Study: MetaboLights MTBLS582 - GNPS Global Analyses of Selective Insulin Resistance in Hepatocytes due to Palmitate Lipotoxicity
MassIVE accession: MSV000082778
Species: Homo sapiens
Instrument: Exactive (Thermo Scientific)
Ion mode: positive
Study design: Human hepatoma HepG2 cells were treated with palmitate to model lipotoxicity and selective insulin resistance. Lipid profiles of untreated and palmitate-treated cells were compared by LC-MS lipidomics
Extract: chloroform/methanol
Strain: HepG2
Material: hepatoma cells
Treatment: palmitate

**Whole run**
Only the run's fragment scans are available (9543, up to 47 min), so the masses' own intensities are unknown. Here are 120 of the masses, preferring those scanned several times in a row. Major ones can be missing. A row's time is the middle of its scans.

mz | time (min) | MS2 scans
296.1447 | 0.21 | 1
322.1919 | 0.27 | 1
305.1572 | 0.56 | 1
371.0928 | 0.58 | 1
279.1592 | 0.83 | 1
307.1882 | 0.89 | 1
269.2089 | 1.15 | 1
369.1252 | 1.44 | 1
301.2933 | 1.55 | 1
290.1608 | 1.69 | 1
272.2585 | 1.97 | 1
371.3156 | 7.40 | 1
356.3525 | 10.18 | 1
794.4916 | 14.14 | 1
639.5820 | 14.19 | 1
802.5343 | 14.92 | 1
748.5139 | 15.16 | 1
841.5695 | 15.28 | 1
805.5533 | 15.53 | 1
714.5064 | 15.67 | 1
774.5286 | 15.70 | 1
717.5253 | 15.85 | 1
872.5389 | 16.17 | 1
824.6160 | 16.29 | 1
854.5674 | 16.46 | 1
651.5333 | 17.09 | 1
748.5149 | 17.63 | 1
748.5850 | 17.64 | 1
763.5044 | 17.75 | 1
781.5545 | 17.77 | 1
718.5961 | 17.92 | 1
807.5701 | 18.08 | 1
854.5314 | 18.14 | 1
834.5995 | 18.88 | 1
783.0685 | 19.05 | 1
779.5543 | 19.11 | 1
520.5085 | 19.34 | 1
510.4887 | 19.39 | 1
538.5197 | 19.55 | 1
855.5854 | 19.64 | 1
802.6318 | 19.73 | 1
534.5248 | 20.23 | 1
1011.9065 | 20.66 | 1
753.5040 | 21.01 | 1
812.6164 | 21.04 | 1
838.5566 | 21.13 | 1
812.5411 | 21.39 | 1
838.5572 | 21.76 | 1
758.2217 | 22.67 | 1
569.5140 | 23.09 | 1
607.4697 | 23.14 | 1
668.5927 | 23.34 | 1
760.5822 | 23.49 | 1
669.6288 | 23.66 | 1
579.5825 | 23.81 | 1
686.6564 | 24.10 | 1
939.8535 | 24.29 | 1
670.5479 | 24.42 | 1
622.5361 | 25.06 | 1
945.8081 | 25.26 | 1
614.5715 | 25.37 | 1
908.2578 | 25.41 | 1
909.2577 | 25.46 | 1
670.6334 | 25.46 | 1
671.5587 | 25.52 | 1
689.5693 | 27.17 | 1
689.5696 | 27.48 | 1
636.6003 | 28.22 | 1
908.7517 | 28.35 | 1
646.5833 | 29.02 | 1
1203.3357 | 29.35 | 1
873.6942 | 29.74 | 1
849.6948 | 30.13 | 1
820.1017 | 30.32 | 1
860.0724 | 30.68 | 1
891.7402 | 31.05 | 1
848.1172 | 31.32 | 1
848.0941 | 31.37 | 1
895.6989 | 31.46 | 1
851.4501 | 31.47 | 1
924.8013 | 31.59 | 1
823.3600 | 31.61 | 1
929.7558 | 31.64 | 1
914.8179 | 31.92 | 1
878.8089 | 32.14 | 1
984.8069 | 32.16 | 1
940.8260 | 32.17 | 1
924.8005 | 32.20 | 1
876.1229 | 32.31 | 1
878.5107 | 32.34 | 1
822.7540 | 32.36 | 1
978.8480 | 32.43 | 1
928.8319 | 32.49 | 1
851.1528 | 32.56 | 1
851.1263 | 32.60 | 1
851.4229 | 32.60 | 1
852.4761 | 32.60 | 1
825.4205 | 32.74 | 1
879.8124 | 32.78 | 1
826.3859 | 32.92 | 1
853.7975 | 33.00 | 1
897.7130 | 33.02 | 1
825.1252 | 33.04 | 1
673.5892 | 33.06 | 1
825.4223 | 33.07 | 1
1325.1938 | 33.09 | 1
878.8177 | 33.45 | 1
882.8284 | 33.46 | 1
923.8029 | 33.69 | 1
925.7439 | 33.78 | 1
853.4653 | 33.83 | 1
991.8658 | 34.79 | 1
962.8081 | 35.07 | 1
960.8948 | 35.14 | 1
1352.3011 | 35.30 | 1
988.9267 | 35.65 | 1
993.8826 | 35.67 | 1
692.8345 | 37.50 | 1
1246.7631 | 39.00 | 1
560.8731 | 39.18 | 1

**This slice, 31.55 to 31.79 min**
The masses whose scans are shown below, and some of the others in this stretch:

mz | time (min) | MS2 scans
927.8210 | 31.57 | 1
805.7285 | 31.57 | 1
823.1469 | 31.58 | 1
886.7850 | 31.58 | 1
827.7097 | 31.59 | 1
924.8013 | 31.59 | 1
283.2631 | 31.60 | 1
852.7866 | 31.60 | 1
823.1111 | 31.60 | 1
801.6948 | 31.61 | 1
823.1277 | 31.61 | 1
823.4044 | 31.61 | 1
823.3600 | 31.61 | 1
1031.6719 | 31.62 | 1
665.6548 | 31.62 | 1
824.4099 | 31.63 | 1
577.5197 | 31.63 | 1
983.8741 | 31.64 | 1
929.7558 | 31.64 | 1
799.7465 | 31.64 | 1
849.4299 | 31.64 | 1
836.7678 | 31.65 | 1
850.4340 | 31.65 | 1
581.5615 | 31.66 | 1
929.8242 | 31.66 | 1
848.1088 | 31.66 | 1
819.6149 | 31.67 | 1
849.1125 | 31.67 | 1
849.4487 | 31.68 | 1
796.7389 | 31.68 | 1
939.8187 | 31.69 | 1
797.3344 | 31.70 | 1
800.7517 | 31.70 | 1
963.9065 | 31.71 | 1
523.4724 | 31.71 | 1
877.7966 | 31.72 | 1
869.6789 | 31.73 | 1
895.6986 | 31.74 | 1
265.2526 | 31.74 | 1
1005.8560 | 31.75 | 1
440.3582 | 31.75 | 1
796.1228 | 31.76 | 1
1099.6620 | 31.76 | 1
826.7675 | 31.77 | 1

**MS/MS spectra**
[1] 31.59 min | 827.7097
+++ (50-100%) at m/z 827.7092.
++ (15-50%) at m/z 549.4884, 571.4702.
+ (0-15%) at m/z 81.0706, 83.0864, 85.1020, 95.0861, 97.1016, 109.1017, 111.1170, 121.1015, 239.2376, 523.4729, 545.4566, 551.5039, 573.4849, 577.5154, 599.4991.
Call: C51H96NaO6+; most likely C51H96O6 as [M+Na]+. No structure assigned.
Fragment ions:
827.7092 = C51H96NaO6+ precursor
571.4702 = C35H64NaO4+
545.4566 = C33H62NaO4+
239.2376 = C16H31O+
121.1015 = C9H13+
111.1170 = C8H15+
109.1017 = C8H13+
97.1016 = C7H13+
95.0861 = C7H11+
85.1020 = C6H13+
83.0864 = C6H11+
81.0706 = C6H9+

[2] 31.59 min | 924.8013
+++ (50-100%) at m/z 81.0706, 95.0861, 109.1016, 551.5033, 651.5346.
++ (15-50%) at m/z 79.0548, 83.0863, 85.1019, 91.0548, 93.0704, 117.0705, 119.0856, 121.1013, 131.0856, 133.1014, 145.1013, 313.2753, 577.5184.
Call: Level 3: TG 56:6 | C59H102O6 | [M+NH4]+. Sum composition; the individual chains are not resolved.
Fragment ions:
313.2753 = C19H37O3+
145.1013 = C11H13+
133.1014 = C10H13+
131.0856 = C10H11+
121.1013 = C9H13+
119.0856 = C9H11+
117.0705 = C9H9+
109.1016 = C8H13+
95.0861 = C7H11+
93.0704 = C7H9+
91.0548 = C7H7+
85.1019 = C6H13+
83.0863 = C6H11+
81.0706 = C6H9+
79.0548 = C6H7+

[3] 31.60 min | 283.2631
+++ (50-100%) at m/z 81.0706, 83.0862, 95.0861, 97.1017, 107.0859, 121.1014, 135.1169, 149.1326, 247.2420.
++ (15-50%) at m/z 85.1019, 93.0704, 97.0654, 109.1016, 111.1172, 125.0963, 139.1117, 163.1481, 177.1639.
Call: Ion formula C18H35O2+; adduct and structure open.
Fragment ions:
149.1326 = C11H17+
139.1117 = C9H15O+ (loss of C9H20O)
135.1169 = C10H15+
125.0963 = C8H13O+ (loss of C10H22O)
121.1014 = C9H13+
111.1172 = C8H15+ (loss of C10H20O2)
109.1016 = C8H13+ (loss of C10H22O2)
107.0859 = C8H11+
97.1017 = C7H13+ (loss of C11H22O2)
97.0654 = C6H9O+ (loss of C12H26O)
95.0861 = C7H11+ (loss of C11H24O2)
93.0704 = C7H9+
85.1019 = C6H13+ (loss of C12H22O2)
83.0862 = C6H11+
81.0706 = C6H9+

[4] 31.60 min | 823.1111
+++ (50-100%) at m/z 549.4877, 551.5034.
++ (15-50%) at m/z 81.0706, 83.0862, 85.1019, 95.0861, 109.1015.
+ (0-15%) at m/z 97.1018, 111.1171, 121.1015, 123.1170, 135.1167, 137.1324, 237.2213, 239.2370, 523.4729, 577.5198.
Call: Small ions: 123.1170 C9H15+, 121.1015 C9H13+, 109.1015 C8H13+, 97.1018 C7H13+, 95.0861 C7H11+, 85.1019 C6H13+, 83.0862 C6H11+, 81.0706 C6H9+.

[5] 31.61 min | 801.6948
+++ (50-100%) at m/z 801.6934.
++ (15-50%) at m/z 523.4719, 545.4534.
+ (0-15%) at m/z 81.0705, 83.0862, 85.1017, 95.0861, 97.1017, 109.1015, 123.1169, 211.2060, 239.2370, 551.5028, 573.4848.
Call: Tentative composition C49H94NaO6+.
Fragment ions:
801.6934 = C49H94NaO6+ precursor
551.5028 = C33H68NaO4+
523.4719 = C31H64NaO4+
239.2370 = C16H31O+
211.2060 = C14H27O+
123.1169 = C9H15+
109.1015 = C8H13+
97.1017 = C7H13+
95.0861 = C7H11+
85.1017 = C6H13+
83.0862 = C6H11+
81.0705 = C6H9+

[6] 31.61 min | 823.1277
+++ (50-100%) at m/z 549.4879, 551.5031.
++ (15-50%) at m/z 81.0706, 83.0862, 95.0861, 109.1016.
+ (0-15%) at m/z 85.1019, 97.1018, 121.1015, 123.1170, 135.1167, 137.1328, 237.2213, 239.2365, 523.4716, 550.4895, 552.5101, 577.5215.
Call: Small ions: 137.1328 C10H17+, 123.1170 C9H15+, 121.1015 C9H13+, 109.1016 C8H13+, 97.1018 C7H13+, 95.0861 C7H11+, 85.1019 C6H13+, 83.0862 C6H11+, 81.0706 C6H9+.

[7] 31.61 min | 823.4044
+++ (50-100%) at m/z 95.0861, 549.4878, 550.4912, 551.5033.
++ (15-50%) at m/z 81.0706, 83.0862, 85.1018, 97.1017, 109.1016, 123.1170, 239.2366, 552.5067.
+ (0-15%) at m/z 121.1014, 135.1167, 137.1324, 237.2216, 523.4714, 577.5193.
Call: Small ions: 123.1170 C9H15+, 121.1014 C9H13+, 109.1016 C8H13+, 97.1017 C7H13+, 95.0861 C7H11+, 85.1018 C6H13+, 83.0862 C6H11+, 81.0706 C6H9+.

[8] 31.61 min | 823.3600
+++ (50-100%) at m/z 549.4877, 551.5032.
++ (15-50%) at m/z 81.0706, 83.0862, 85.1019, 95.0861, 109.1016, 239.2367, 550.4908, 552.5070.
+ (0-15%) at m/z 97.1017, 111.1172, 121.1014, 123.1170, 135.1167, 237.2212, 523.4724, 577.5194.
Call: Small ions: 123.1170 C9H15+, 121.1014 C9H13+, 111.1172 C8H15+, 109.1016 C8H13+, 97.1017 C7H13+, 95.0861 C7H11+, 85.1019 C6H13+, 83.0862 C6H11+, 81.0706 C6H9+.

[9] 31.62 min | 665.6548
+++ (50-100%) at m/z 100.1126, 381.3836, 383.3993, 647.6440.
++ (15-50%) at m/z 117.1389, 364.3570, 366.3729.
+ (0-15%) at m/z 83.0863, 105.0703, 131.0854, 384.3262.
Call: Small ions: 117.1389 C6H17N2+, 105.0703 C8H9+, 100.1126 C6H14N+.

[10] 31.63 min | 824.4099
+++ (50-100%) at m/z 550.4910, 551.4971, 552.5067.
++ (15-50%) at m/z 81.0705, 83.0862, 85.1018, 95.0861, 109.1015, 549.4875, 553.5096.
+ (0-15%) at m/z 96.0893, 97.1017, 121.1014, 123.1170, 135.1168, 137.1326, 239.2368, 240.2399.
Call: Small ions: 137.1326 C10H17+, 123.1170 C9H15+, 121.1014 C9H13+, 109.1015 C8H13+, 97.1017 C7H13+, 95.0861 C7H11+, 85.1018 C6H13+, 83.0862 C6H11+, 81.0705 C6H9+.

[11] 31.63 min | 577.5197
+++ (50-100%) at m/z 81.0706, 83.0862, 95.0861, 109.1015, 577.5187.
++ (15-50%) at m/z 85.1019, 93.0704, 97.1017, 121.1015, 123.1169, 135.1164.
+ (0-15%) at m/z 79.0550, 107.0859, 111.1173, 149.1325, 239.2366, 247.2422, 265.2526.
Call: Ion formula C37H69O4+; adduct and structure open.
Fragment ions:
577.5187 = C37H69O4+ precursor
247.2422 = C18H31+
149.1325 = C11H17+
123.1169 = C9H15+
121.1015 = C9H13+
111.1173 = C8H15+
109.1015 = C8H13+
107.0859 = C8H11+
97.1017 = C7H13+
95.0861 = C7H11+
93.0704 = C7H9+
85.1019 = C6H13+
83.0862 = C6H11+
81.0706 = C6H9+
79.0550 = C6H7+

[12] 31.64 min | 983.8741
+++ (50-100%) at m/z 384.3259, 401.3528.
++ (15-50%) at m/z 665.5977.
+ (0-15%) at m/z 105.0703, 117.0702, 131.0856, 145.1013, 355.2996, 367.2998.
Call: Small ions: 131.0856 C10H11+, 117.0702 C9H9+, 105.0703 C8H9+.

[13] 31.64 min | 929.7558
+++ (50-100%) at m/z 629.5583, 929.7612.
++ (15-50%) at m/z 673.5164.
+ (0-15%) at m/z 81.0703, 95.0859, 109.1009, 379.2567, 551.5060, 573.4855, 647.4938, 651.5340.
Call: Elutes with scan 2, and the two masses fit one molecule, C59H102O6, as [M+NH4]+ there and [M+Na]+ here. The ion is then C59H102NaO6+.

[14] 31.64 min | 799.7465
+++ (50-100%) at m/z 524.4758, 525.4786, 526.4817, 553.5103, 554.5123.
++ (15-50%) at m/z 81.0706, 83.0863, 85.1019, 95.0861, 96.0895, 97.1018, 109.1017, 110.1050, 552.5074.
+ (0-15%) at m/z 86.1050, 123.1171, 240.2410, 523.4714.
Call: Small ions: 123.1171 C9H15+, 109.1017 C8H13+, 97.1018 C7H13+, 95.0861 C7H11+, 85.1019 C6H13+, 83.0863 C6H11+, 81.0706 C6H9+.

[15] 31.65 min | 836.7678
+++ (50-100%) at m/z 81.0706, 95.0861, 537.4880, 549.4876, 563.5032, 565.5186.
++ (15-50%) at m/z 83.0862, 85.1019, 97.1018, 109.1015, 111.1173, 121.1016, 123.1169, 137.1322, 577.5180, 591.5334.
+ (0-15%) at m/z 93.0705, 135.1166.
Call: [M+NH4]+ of TG 49:1, C52H98O6 (rule-based lipid annotation).
Fragment ions:
137.1322 = C10H17+
135.1166 = C10H15+
123.1169 = C9H15+
121.1016 = C9H13+
111.1173 = C8H15+
109.1015 = C8H13+
97.1018 = C7H13+
95.0861 = C7H11+
93.0705 = C7H9+
85.1019 = C6H13+
83.0862 = C6H11+
81.0706 = C6H9+

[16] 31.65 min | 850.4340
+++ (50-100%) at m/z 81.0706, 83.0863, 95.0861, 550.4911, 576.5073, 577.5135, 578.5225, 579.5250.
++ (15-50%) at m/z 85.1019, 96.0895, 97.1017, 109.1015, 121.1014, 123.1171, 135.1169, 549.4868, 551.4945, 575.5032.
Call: Small ions: 135.1169 C10H15+, 123.1171 C9H15+, 121.1014 C9H13+, 109.1015 C8H13+, 97.1017 C7H13+, 95.0861 C7H11+, 85.1019 C6H13+, 83.0863 C6H11+, 81.0706 C6H9+.

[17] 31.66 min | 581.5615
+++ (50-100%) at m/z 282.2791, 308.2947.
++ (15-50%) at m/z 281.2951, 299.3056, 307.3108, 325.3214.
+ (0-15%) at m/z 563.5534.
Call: C36H73N2O3+; most likely C36H72N2O3 as [M+H]+. No structure assigned.

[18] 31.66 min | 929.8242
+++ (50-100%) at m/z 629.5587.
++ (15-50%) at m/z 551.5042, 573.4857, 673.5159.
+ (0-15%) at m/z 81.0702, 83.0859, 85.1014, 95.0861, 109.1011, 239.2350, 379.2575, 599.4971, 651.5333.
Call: Small ions: 109.1011 C8H13+, 95.0861 C7H11+, 85.1014 C6H13+, 83.0859 C6H11+, 81.0702 C6H9+.

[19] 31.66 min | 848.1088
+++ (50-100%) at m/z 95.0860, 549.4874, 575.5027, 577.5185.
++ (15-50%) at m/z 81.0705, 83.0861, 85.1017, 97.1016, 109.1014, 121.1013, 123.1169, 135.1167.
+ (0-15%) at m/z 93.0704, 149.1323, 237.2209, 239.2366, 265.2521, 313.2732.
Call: Small ions: 123.1169 C9H15+, 121.1013 C9H13+, 109.1014 C8H13+, 97.1016 C7H13+, 95.0860 C7H11+, 93.0704 C7H9+, 85.1017 C6H13+, 83.0861 C6H11+, 81.0705 C6H9+.

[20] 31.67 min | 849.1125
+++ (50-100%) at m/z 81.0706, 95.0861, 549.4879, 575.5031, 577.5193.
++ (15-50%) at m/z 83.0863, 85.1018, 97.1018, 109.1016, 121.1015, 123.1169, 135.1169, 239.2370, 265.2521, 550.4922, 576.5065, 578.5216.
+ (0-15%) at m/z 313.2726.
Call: Small ions: 135.1169 C10H15+, 123.1169 C9H15+, 121.1015 C9H13+, 109.1016 C8H13+, 97.1018 C7H13+, 95.0861 C7H11+, 85.1018 C6H13+, 83.0863 C6H11+, 81.0706 C6H9+.

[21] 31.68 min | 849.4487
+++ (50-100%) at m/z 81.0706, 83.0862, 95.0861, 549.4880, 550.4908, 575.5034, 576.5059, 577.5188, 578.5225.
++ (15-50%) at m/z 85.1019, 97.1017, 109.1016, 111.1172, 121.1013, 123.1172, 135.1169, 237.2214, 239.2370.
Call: Small ions: 135.1169 C10H15+, 123.1172 C9H15+, 121.1013 C9H13+, 111.1172 C8H15+, 109.1016 C8H13+, 97.1017 C7H13+, 95.0861 C7H11+, 85.1019 C6H13+, 83.0862 C6H11+, 81.0706 C6H9+.

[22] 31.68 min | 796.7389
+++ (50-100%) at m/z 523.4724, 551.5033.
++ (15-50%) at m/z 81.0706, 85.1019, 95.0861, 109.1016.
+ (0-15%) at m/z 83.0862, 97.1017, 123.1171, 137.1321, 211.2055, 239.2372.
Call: triacylglycerol; TG 46:0; C49H94O6; [M+NH4]+. Only the total of carbons and double bonds is known.
Fragment ions:
239.2372 = C16H31O+
137.1321 = C10H17+
123.1171 = C9H15+
109.1016 = C8H13+
97.1017 = C7H13+
95.0861 = C7H11+
85.1019 = C6H13+
83.0862 = C6H11+
81.0706 = C6H9+

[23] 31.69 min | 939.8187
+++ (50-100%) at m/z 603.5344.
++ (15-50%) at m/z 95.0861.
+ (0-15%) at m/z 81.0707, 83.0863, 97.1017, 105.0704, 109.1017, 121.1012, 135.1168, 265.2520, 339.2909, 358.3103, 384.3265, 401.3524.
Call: Small ions: 121.1012 C9H13+, 109.1017 C8H13+, 105.0704 C8H9+, 97.1017 C7H13+, 95.0861 C7H11+, 83.0863 C6H11+, 81.0707 C6H9+.

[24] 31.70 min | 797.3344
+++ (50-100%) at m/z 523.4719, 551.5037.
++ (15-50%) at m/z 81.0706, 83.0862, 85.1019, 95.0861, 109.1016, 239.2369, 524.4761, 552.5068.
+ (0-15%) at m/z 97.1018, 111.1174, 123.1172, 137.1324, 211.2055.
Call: Small ions: 123.1172 C9H15+, 111.1174 C8H15+, 109.1016 C8H13+, 97.1018 C7H13+, 95.0861 C7H11+, 85.1019 C6H13+, 83.0862 C6H11+, 81.0706 C6H9+.

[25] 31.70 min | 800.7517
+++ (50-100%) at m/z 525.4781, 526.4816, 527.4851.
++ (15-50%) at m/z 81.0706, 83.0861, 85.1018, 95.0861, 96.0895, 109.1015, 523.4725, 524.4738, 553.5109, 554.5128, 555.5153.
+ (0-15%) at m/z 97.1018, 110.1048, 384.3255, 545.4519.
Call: Small ions: 109.1015 C8H13+, 97.1018 C7H13+, 95.0861 C7H11+, 85.1018 C6H13+, 83.0861 C6H11+, 81.0706 C6H9+.

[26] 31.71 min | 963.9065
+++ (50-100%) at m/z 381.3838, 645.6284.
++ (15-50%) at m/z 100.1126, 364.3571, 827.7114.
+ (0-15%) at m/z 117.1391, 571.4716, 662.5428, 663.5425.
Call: Small ions: 117.1391 C6H17N2+, 100.1126 C6H14N+.

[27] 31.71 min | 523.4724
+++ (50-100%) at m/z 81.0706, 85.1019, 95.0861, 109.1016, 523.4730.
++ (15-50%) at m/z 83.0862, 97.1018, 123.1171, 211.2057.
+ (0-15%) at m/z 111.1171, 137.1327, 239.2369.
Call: Tentative composition C33H63O4+.
Fragment ions:
523.4730 = C33H63O4+ precursor
211.2057 = C14H27O+
137.1327 = C10H17+
123.1171 = C9H15+
111.1171 = C8H15+
109.1016 = C8H13+
97.1018 = C7H13+
95.0861 = C7H11+
85.1019 = C6H13+
83.0862 = C6H11+
81.0706 = C6H9+

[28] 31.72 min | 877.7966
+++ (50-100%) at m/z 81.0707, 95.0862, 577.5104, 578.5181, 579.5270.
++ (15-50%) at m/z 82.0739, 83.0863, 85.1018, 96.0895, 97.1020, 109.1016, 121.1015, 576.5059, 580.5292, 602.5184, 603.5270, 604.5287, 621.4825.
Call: Tentative composition C54H105N2O6+. This ion alone may not settle the call.
Fragment ions:
578.5181 = C36H68NO4+
577.5104 = C36H67NO4+•
121.1015 = C9H13+
109.1016 = C8H13+
97.1020 = C7H13+
95.0862 = C7H11+
85.1018 = C6H13+
83.0863 = C6H11+
81.0707 = C6H9+

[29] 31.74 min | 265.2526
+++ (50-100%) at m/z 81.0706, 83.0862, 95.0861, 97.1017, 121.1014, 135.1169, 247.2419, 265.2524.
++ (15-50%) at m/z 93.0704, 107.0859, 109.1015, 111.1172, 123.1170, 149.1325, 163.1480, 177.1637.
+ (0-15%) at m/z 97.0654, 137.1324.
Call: Ion formula C18H33O+; adduct and structure open. Class: Fatty Acyls.
Fragment ions:
265.2524 = C18H33O+ precursor
177.1637 = C13H21+ (loss of C5H12O)
163.1480 = C12H19+ (loss of C6H14O)
149.1325 = C11H17+ (loss of C7H16O)
137.1324 = C10H17+ (loss of C8H16O)
135.1169 = C10H15+ (loss of C8H18O)
123.1170 = C9H15+ (loss of C9H18O)
121.1014 = C9H13+ (loss of C9H20O)
111.1172 = C8H15+ (loss of C10H18O)
109.1015 = C8H13+ (loss of C10H20O)
107.0859 = C8H11+ (loss of C10H22O)
97.1017 = C7H13+ (loss of C11H20O)
97.0654 = C6H9O+ (loss of C12H24)
95.0861 = C7H11+ (loss of C11H22O)
93.0704 = C7H9+ (loss of C11H24O)
83.0862 = C6H11+ (loss of C12H22O)
81.0706 = C6H9+ (loss of C12H24O)

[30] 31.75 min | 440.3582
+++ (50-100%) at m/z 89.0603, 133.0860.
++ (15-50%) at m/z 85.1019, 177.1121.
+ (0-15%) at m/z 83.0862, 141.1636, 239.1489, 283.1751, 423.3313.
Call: C22H50NO7+; most likely C22H46O7 as [M+NH4]+. No structure assigned.
Possible structures for C22H46O7 [M+NH4]+ (probability):
CCCCCCCCCCOCCOCCOCCOCCOCCOCCO 0.45
CC(C)CCCCCCCOCCOCCOCCOCCOCCOCCO 0.06
something else 0.49
Fragment ions:
177.1121 = C8H17O4+
141.1636 = C10H21+
133.0860 = C6H13O3+
89.0603 = C4H9O2+
85.1019 = C6H13+
83.0862 = C6H11+

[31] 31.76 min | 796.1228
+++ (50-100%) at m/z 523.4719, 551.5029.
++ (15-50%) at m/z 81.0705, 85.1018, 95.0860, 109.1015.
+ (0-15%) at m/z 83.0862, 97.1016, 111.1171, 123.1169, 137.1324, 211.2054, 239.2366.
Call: Small ions: 123.1169 C9H15+, 109.1015 C8H13+, 97.1016 C7H13+, 95.0860 C7H11+, 85.1018 C6H13+, 83.0862 C6H11+, 81.0705 C6H9+.

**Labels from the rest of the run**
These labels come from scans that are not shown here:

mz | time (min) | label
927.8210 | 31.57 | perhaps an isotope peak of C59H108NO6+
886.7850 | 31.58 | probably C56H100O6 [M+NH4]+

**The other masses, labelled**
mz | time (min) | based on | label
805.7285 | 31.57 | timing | probably [M+H]+ of the molecule that gives 827.7097 (C51H96O6)
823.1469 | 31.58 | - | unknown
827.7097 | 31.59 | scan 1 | probably C51H96O6 [M+Na]+
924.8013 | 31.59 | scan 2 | TG 56:6, C59H102O6 [M+NH4]+
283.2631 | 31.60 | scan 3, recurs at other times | C18H35O2+ (perhaps background, or a peak's tail)
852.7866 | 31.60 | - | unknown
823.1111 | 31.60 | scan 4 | unknown
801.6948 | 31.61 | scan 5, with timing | probably [M+Na]+ of the molecule that gives 796.7389 (TG 46:0)
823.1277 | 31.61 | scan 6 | unknown
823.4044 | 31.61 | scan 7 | unknown
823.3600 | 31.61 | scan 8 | unknown
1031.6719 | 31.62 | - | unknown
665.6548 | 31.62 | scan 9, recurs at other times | unknown (perhaps background, or a peak's tail)
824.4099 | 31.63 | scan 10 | unknown
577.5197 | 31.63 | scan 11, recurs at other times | C37H69O4+ (perhaps background, or a peak's tail)
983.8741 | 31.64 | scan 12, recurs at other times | unknown (perhaps background, or a peak's tail)
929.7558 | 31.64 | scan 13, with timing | probably [M+Na]+ of the molecule that gives 924.8013 (TG 56:6)
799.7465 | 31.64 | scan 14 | unknown
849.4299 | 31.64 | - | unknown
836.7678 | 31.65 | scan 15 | TG 49:1, C52H98O6 [M+NH4]+
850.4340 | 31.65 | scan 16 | unknown
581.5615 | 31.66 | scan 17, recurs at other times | probably C36H72N2O3 [M+H]+ (perhaps background, or a peak's tail)
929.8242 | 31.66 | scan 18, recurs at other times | unknown (perhaps background, or a peak's tail)
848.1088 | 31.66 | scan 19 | unknown
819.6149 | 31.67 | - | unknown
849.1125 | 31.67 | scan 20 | unknown
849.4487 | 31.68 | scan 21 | unknown
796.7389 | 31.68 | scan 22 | TG 46:0, C49H94O6 [M+NH4]+
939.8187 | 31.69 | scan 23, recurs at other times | unknown (perhaps background, or a peak's tail)
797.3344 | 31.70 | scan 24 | unknown
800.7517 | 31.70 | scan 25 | unknown
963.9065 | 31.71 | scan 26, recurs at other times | unknown (perhaps background, or a peak's tail)
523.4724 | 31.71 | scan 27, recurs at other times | tentatively C33H63O4+ (perhaps background, or a peak's tail)
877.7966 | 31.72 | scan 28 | tentatively C54H105N2O6+
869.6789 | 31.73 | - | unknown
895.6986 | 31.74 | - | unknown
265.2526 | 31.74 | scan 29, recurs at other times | C18H33O+ (perhaps background, or a peak's tail)
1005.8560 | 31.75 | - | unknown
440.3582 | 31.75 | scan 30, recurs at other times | probably C22H46O7 [M+NH4]+ (perhaps background, or a peak's tail)
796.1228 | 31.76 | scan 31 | unknown
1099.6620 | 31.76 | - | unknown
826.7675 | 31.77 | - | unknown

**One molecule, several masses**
- At 31.59 min, 2 masses probably come from one molecule, C51H96O6: 827.7097 [M+Na]+ and 805.7285 [M+H]+.
- At 31.59 min, 2 masses probably come from one molecule, TG 56:6 (C59H102O6): 924.8013 [M+NH4]+ and 929.7558 [M+Na]+.
- At 31.68 min, 2 masses probably come from one molecule, TG 46:0 (C49H94O6): 796.7389 [M+NH4]+ and 801.6948 [M+Na]+.